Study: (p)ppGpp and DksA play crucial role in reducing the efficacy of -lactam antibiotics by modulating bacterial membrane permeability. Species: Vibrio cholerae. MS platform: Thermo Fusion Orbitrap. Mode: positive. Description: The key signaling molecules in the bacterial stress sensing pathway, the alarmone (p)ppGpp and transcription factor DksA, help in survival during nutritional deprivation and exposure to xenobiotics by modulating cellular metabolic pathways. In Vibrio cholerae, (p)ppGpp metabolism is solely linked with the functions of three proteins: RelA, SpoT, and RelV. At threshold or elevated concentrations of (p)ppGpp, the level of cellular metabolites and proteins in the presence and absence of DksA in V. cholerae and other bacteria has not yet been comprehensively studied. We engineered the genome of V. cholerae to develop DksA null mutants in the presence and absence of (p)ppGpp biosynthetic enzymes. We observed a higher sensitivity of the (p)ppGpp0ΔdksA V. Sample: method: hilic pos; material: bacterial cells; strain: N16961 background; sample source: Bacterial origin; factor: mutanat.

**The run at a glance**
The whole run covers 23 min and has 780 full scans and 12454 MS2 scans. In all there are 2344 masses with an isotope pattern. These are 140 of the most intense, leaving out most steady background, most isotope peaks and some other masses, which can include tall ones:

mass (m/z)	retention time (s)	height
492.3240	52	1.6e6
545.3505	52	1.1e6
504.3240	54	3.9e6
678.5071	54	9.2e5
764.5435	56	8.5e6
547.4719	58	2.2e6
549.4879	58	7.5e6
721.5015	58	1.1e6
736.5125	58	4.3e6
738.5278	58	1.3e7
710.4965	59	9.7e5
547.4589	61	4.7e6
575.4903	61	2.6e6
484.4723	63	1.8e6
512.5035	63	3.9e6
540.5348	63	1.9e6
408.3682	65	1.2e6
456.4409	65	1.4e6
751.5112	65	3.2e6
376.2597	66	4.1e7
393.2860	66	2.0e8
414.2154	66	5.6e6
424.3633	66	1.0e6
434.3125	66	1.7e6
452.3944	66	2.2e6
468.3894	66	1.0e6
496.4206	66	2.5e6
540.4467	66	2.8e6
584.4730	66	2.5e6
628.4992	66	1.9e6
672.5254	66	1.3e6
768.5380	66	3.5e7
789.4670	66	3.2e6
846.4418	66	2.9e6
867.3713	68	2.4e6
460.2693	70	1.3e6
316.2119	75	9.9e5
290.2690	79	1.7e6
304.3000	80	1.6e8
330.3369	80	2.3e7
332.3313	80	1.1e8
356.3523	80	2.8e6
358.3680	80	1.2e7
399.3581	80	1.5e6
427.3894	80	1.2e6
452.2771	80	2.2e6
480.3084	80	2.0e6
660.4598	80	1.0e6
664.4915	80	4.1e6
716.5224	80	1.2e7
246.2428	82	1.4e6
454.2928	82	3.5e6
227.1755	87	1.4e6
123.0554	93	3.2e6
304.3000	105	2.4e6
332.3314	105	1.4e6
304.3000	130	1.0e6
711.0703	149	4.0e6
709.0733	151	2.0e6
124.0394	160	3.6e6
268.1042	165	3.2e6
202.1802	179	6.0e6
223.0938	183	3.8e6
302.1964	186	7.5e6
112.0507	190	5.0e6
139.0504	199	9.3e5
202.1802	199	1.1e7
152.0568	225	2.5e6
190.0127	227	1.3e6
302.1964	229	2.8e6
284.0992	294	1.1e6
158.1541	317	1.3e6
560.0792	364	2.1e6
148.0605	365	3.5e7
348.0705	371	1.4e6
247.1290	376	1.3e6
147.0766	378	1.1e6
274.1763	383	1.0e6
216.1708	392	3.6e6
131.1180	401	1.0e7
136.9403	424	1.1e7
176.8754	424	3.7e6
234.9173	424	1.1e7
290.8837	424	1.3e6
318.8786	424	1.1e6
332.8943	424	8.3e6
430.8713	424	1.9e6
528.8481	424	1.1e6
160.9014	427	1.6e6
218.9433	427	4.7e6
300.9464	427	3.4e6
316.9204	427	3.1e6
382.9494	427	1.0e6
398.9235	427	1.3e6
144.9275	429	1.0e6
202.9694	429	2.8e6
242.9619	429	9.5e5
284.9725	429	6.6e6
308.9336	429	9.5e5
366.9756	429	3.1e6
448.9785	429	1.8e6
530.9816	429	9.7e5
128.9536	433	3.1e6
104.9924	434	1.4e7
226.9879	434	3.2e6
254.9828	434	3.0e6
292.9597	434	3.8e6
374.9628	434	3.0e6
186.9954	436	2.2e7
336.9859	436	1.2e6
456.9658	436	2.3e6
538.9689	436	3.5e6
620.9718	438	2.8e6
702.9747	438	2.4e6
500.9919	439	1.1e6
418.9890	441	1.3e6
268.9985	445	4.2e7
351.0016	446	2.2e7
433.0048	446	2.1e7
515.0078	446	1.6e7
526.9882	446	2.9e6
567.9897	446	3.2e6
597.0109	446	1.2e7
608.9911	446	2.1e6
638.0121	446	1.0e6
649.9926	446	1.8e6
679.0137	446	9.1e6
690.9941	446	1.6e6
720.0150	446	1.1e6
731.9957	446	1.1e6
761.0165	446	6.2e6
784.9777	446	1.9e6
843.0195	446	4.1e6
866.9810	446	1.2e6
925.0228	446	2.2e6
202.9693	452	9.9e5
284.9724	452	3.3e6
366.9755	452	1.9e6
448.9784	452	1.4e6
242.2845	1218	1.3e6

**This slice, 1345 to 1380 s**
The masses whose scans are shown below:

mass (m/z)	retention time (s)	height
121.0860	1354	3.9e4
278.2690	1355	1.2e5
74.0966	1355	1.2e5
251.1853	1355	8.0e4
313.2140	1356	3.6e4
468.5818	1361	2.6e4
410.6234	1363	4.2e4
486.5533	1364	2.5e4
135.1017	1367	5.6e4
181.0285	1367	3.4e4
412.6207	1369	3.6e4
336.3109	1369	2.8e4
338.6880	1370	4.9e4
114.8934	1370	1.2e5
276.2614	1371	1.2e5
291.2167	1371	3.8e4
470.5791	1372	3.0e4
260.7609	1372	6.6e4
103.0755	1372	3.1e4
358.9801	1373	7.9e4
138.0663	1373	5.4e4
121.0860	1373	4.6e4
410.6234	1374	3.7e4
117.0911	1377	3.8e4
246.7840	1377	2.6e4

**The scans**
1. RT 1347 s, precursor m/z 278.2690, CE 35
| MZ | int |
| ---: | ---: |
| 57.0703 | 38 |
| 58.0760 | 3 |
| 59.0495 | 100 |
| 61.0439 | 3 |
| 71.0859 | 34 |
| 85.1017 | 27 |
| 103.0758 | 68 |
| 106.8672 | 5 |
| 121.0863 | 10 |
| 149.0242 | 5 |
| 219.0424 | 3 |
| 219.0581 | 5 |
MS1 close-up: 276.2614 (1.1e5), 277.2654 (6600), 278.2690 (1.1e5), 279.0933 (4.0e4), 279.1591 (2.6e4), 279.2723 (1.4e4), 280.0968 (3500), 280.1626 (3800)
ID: [M+NH4]+ of C15H32O3; a weak lead is 1-[2-(2-methoxyethoxy)ethoxy]decane, CCCCCCCCCCOCCOCCOC or something close to it. (p = 0.52). Class: Organooxygen compounds.
Peak formulas, by exact mass:
57.0703: C4H9+
59.0495: C3H7O+
71.0859: C5H11+
85.1017: C6H13+
103.0758: C5H11O2+
121.0863: C5H13O3+ loss of C10H23N

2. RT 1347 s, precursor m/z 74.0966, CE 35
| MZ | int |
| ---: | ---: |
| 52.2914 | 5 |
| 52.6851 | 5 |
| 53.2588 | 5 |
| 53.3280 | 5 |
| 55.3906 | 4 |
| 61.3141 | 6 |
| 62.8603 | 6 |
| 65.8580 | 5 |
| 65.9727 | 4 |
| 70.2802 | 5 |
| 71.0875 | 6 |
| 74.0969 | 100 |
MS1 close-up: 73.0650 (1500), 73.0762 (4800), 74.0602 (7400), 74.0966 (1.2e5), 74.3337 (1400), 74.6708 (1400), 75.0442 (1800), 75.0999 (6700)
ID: Best ion formula, uncertain: C4H12N+. A better scan would help confirm this.

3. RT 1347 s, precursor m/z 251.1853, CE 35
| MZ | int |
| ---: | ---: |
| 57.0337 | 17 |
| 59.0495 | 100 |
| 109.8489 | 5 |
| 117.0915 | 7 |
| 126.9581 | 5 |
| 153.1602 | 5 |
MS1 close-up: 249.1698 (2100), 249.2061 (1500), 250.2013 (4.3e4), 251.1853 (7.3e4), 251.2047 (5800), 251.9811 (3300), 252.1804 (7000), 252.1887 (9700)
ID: [M+H]+ of C12H26O5; a weak lead is Tetrapropylene glycol, CC(O)COC(C)COC(C)COC(C)CO or something close to it. (p = 0.51). Class: Organooxygen compounds.
Peak formulas, by exact mass:
57.0337: C3H5O+
59.0495: C3H7O+ loss of C9H20O4
117.0915: C6H13O2+ loss of C6H14O3
Chance of each structure for C12H26O5 [M+H]+:
Tetrapropylene glycol, CC(O)COC(C)COC(C)COC(C)CO: 0.32
CC(O)COCC(C)OC(C)COCC(C)O: 0.07
1-[2-[2-(2-hydroxypropoxy)propoxy]propoxy]propan-2-ol, CC(O)COCC(C)OCC(C)OCC(C)O: 0.06
3-[3-[3-(3-hydroxypropoxy)propoxy]propoxy]propan-1-ol, OCCCOCCCOCCCOCCCO: 0.04
not listed: 0.51

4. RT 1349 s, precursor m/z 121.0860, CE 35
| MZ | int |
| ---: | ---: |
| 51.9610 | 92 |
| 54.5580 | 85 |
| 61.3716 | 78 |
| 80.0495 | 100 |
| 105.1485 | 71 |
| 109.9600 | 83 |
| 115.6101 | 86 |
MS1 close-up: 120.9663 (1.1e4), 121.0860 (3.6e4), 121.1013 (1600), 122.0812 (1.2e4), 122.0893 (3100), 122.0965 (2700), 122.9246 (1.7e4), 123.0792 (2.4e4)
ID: Best ion formula, uncertain: C5H13O3+. Much of the strong signal is not assigned to this ion.

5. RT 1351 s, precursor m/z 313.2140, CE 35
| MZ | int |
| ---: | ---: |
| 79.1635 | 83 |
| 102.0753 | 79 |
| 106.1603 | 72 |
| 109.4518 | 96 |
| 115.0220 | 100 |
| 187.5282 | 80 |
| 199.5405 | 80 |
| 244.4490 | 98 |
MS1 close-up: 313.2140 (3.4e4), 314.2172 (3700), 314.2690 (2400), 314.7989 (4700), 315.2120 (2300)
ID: Ion formula C16H34KO3+; adduct and structure open. This ion alone may not settle the call. Much of the strong signal is not assigned to this ion.

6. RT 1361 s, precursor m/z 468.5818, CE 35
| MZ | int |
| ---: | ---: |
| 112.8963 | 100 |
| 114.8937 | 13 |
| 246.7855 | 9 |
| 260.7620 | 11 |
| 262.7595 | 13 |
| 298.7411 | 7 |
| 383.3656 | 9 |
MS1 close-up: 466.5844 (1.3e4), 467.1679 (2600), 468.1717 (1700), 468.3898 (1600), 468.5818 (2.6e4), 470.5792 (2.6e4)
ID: Likely inorganic or metal-containing ion. (p = 0.80)

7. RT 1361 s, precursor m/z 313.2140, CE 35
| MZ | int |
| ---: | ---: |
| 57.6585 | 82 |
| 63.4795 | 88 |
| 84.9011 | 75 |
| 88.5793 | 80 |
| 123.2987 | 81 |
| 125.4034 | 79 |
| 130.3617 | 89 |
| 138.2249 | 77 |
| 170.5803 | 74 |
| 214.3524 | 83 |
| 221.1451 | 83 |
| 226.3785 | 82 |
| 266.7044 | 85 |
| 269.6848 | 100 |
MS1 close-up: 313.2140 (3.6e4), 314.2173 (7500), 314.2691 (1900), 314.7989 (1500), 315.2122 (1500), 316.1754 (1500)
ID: Ion formula C16H34KO3+; adduct and structure open. This ion alone may not settle the call. Much of the strong signal is not assigned to this ion.

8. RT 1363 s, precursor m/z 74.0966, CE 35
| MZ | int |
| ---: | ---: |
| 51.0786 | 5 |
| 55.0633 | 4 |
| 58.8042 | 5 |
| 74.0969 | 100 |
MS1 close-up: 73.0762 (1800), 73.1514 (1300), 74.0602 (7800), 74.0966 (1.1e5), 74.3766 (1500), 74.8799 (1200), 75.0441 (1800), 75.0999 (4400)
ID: Best ion formula, uncertain: C4H12N+. A better scan would help confirm this.

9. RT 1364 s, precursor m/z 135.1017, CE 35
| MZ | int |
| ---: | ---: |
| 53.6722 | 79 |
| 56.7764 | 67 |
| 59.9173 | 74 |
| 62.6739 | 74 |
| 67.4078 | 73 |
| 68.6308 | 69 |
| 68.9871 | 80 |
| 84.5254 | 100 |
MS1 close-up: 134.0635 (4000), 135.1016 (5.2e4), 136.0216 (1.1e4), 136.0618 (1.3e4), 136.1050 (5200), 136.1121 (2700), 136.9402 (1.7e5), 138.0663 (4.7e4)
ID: Ion formula C6H15O3+; adduct and structure open. A better scan would help confirm this. Much of the strong signal is not assigned to this ion.

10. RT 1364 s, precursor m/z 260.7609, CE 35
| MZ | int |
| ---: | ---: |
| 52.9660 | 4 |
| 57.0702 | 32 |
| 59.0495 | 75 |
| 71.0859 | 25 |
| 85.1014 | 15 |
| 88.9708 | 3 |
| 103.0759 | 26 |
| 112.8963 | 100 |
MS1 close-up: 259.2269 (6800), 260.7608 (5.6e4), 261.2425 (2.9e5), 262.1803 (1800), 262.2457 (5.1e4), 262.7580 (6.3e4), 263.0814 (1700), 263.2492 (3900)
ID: Unassigned. The spectrum may be mixed.

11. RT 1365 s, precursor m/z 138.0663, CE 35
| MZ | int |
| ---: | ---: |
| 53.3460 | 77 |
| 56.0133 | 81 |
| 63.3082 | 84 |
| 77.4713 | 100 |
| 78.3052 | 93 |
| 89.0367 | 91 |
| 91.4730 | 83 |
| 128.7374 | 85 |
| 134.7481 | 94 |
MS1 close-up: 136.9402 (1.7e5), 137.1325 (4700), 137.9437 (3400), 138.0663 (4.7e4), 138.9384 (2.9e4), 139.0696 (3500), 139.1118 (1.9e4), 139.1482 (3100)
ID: Ion formula C6H8N3O+; adduct and structure open. A better scan would help confirm this. Much of the strong signal is not assigned to this ion.

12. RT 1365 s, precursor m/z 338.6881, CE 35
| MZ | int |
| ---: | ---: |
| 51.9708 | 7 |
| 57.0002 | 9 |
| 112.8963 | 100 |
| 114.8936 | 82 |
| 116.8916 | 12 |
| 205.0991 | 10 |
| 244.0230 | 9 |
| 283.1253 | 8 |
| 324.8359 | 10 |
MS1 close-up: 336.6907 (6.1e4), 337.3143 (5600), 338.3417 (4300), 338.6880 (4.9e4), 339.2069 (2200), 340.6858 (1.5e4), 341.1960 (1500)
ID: Likely inorganic or metal-containing ion. A better scan would help confirm this. (p = 0.78)

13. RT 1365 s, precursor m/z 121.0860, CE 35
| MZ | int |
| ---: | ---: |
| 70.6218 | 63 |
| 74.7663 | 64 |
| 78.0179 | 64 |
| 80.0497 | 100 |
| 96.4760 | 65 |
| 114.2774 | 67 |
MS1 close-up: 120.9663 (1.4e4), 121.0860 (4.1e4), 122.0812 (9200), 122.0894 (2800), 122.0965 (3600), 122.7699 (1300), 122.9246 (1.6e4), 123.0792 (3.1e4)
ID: Best ion formula, uncertain: C5H13O3+. A better scan would help confirm this. Much of the strong signal is not assigned to this ion.

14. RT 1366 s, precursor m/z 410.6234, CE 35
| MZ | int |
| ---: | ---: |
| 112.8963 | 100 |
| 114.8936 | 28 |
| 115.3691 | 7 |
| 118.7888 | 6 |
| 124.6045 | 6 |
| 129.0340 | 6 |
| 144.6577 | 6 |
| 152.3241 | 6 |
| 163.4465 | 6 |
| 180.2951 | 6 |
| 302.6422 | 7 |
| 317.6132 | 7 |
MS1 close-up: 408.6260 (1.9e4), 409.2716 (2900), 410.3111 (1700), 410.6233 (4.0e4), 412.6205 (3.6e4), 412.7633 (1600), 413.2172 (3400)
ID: Likely inorganic or metal-containing ion. A better scan would help confirm this. (p = 0.78)

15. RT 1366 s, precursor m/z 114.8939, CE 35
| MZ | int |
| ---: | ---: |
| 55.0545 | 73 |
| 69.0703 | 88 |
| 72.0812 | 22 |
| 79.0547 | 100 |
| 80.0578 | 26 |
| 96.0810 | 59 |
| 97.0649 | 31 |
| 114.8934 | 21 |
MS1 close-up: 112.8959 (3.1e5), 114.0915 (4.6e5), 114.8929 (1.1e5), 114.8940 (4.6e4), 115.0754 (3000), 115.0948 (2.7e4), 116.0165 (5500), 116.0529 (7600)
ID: Not annotated.

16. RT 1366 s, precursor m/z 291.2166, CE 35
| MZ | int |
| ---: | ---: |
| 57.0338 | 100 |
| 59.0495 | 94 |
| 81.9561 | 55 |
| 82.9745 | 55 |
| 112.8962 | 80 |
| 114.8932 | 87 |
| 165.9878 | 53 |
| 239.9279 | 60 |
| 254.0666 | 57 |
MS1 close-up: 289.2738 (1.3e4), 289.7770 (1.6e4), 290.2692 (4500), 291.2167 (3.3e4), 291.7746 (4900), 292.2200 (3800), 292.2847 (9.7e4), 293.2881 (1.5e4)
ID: Best ion formula, uncertain: C15H31O5+. Much of the strong signal is not assigned to this ion.

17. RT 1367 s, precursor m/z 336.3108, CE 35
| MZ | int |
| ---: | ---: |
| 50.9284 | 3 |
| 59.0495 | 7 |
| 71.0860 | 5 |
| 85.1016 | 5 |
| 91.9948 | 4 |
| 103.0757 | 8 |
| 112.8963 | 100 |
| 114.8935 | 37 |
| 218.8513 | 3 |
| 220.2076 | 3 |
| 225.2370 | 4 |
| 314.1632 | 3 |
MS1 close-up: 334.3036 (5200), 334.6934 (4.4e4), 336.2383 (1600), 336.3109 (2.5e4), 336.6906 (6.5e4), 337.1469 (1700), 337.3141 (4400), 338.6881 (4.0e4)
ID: Best ion formula, uncertain: C18H42NO4+. Much of the strong signal is not assigned to this ion. The spectrum may be mixed.

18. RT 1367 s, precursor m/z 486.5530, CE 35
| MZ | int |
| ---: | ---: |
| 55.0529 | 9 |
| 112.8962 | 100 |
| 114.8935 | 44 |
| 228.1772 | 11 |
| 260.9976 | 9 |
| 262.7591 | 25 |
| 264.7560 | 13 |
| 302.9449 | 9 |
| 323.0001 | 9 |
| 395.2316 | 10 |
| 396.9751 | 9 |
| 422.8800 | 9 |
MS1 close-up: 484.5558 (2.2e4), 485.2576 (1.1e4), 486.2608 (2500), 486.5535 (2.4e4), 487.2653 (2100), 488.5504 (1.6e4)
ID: Likely inorganic or metal-containing ion. (p = 0.80)

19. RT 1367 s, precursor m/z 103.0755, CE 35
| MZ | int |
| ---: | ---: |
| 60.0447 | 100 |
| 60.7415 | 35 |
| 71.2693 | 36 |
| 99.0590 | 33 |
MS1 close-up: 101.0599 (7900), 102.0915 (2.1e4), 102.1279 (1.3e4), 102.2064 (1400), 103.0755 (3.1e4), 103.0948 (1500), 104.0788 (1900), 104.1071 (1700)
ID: Ion formula C5H11O2+; adduct and structure open. A better scan would help confirm this. Much of the strong signal is not assigned to this ion.

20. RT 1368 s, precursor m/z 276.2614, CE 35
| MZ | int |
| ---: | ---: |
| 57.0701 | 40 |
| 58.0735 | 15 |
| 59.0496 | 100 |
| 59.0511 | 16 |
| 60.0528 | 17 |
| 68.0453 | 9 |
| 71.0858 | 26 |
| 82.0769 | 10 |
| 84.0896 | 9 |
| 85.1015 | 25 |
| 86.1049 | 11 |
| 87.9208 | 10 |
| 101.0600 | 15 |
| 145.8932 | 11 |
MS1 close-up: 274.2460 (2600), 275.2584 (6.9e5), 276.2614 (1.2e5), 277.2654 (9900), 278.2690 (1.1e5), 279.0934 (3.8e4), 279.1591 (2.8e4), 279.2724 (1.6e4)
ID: Likely formula C16H34O3 ([M+H]+, ion C16H35O3+). The selected precursor is its M+1 isotope peak. (p = 0.92)

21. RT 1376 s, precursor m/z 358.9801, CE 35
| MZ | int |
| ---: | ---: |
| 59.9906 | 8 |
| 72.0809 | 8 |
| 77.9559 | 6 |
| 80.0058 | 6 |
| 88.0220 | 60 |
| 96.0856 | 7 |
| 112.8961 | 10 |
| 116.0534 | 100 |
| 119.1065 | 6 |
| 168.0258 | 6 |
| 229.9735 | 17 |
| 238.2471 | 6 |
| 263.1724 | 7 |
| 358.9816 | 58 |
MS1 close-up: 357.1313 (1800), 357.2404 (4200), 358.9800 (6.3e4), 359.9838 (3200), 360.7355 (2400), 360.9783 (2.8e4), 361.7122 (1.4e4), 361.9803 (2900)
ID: Probably not a sample metabolite as such: aluminium adduct ion, AlC15H8O7S+. (p = 0.62)

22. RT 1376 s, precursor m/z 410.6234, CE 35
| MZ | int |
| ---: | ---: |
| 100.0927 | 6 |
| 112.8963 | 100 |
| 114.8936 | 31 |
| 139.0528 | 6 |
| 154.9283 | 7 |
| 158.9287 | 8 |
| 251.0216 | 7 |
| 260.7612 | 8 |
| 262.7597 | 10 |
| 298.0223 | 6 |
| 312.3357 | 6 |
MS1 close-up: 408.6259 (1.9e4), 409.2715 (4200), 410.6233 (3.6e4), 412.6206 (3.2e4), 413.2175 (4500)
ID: Likely inorganic or metal-containing ion. A better scan would help confirm this. (p = 0.78)

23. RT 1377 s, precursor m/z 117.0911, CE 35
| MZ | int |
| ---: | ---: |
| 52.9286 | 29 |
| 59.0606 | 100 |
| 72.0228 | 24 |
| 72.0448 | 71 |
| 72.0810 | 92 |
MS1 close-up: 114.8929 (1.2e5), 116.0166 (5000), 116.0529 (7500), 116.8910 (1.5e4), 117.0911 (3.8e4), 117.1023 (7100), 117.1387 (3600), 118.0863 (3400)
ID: Ion formula C6H13O2+; adduct and structure open. Possibly formed in the source. Much of the strong signal is not assigned to this ion.

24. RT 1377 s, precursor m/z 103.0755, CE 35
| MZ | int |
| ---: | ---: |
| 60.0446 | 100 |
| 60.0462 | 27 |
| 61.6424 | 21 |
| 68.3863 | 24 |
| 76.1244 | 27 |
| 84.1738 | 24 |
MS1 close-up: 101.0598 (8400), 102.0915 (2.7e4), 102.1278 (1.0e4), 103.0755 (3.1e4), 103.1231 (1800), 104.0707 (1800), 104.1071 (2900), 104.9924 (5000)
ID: Best ion formula, uncertain: C5H11O2+. Much of the strong signal is not assigned to this ion.

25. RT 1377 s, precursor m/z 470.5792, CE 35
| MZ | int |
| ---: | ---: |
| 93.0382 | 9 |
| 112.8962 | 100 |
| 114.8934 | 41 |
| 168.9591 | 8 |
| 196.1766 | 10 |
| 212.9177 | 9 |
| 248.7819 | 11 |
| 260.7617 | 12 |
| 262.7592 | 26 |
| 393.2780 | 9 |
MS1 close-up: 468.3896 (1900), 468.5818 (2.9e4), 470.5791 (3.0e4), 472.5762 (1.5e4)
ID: Likely inorganic or metal-containing ion. (p = 0.80)

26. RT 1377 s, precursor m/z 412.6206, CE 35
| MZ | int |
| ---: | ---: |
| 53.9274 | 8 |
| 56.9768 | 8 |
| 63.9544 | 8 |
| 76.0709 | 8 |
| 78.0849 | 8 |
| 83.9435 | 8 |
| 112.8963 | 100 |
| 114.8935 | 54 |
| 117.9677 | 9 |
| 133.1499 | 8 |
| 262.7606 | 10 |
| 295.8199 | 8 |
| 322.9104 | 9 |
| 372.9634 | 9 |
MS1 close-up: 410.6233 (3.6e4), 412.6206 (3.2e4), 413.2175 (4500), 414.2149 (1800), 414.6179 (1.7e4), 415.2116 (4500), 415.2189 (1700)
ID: Likely inorganic or metal-containing ion. A better scan would help confirm this. (p = 0.78)

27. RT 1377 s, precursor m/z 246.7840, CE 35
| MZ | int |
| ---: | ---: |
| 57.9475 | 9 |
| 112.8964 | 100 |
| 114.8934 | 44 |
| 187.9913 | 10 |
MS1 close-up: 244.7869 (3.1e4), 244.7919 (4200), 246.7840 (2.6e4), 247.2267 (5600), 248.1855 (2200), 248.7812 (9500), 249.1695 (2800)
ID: Likely inorganic or metal-containing ion. A better scan would help confirm this. (p = 0.78)

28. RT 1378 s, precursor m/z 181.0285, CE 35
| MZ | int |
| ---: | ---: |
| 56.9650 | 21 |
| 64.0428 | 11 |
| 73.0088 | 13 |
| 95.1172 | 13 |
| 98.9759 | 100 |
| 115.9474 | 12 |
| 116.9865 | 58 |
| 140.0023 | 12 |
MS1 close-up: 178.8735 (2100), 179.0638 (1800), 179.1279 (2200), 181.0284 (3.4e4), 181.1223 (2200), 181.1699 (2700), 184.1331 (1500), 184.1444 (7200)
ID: Likely inorganic or metal-containing ion. (p = 0.80)

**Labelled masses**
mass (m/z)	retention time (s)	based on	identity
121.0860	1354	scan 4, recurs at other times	tentatively C5H13O3+ (the spectrum may be mixed) (perhaps background, or a peak's tail)
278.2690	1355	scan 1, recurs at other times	tentatively 1-[2-(2-methoxyethoxy)ethoxy]decane or an isomer, C15H32O3 [M+NH4]+, usually a lab contaminant (perhaps background, or a peak's tail)
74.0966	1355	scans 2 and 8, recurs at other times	tentatively C4H12N+ (perhaps background, or a peak's tail)
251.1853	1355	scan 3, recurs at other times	tentatively Tetrapropylene glycol or an isomer, C12H26O5 [M+H]+, usually a lab contaminant (perhaps background, or a peak's tail)
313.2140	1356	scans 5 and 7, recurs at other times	probably C16H34KO3+ (the spectrum may be mixed) (perhaps background, or a peak's tail)
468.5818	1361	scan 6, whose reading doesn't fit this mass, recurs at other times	not assigned (perhaps background, or a peak's tail)
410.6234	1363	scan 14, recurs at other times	probably an inorganic or metal-containing ion (perhaps background, or a peak's tail)
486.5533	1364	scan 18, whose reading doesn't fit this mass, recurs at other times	not assigned (perhaps background, or a peak's tail)
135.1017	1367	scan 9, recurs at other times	probably C6H15O3+ (the spectrum may be mixed) (perhaps background, or a peak's tail)
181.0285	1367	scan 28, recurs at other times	probably an inorganic or metal-containing ion (perhaps background, or a peak's tail)
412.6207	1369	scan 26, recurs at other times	probably an inorganic or metal-containing ion (perhaps background, or a peak's tail)
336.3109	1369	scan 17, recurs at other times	tentatively C18H42NO4+ (the spectrum may be mixed) (perhaps background, or a peak's tail)
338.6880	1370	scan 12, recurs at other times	probably an inorganic or metal-containing ion (perhaps background, or a peak's tail)
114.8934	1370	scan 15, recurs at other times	not assigned (perhaps background, or a peak's tail)
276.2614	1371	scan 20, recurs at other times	perhaps an isotope peak of C16H35O3+ (perhaps background, or a peak's tail)
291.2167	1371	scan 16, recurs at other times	tentatively C15H31O5+ (the spectrum may be mixed) (perhaps background, or a peak's tail)
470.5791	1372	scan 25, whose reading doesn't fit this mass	not assigned
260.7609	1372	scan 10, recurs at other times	not assigned (perhaps background, or a peak's tail)
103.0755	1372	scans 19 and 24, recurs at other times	probably C5H11O2+ (the spectrum may be mixed) (perhaps background, or a peak's tail)
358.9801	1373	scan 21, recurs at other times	probably an aluminium adduct ion (perhaps background, or a peak's tail)
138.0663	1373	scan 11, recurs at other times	probably C6H8N3O+ (the spectrum may be mixed) (perhaps background, or a peak's tail)
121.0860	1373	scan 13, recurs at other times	tentatively C5H13O3+ (the spectrum may be mixed) (perhaps background, or a peak's tail)
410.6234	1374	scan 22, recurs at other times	probably an inorganic or metal-containing ion (perhaps background, or a peak's tail)
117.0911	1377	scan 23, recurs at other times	probably C6H13O2+ (the spectrum may be mixed) (perhaps background, or a peak's tail)
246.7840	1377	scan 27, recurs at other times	probably an inorganic or metal-containing ion (perhaps background, or a peak's tail)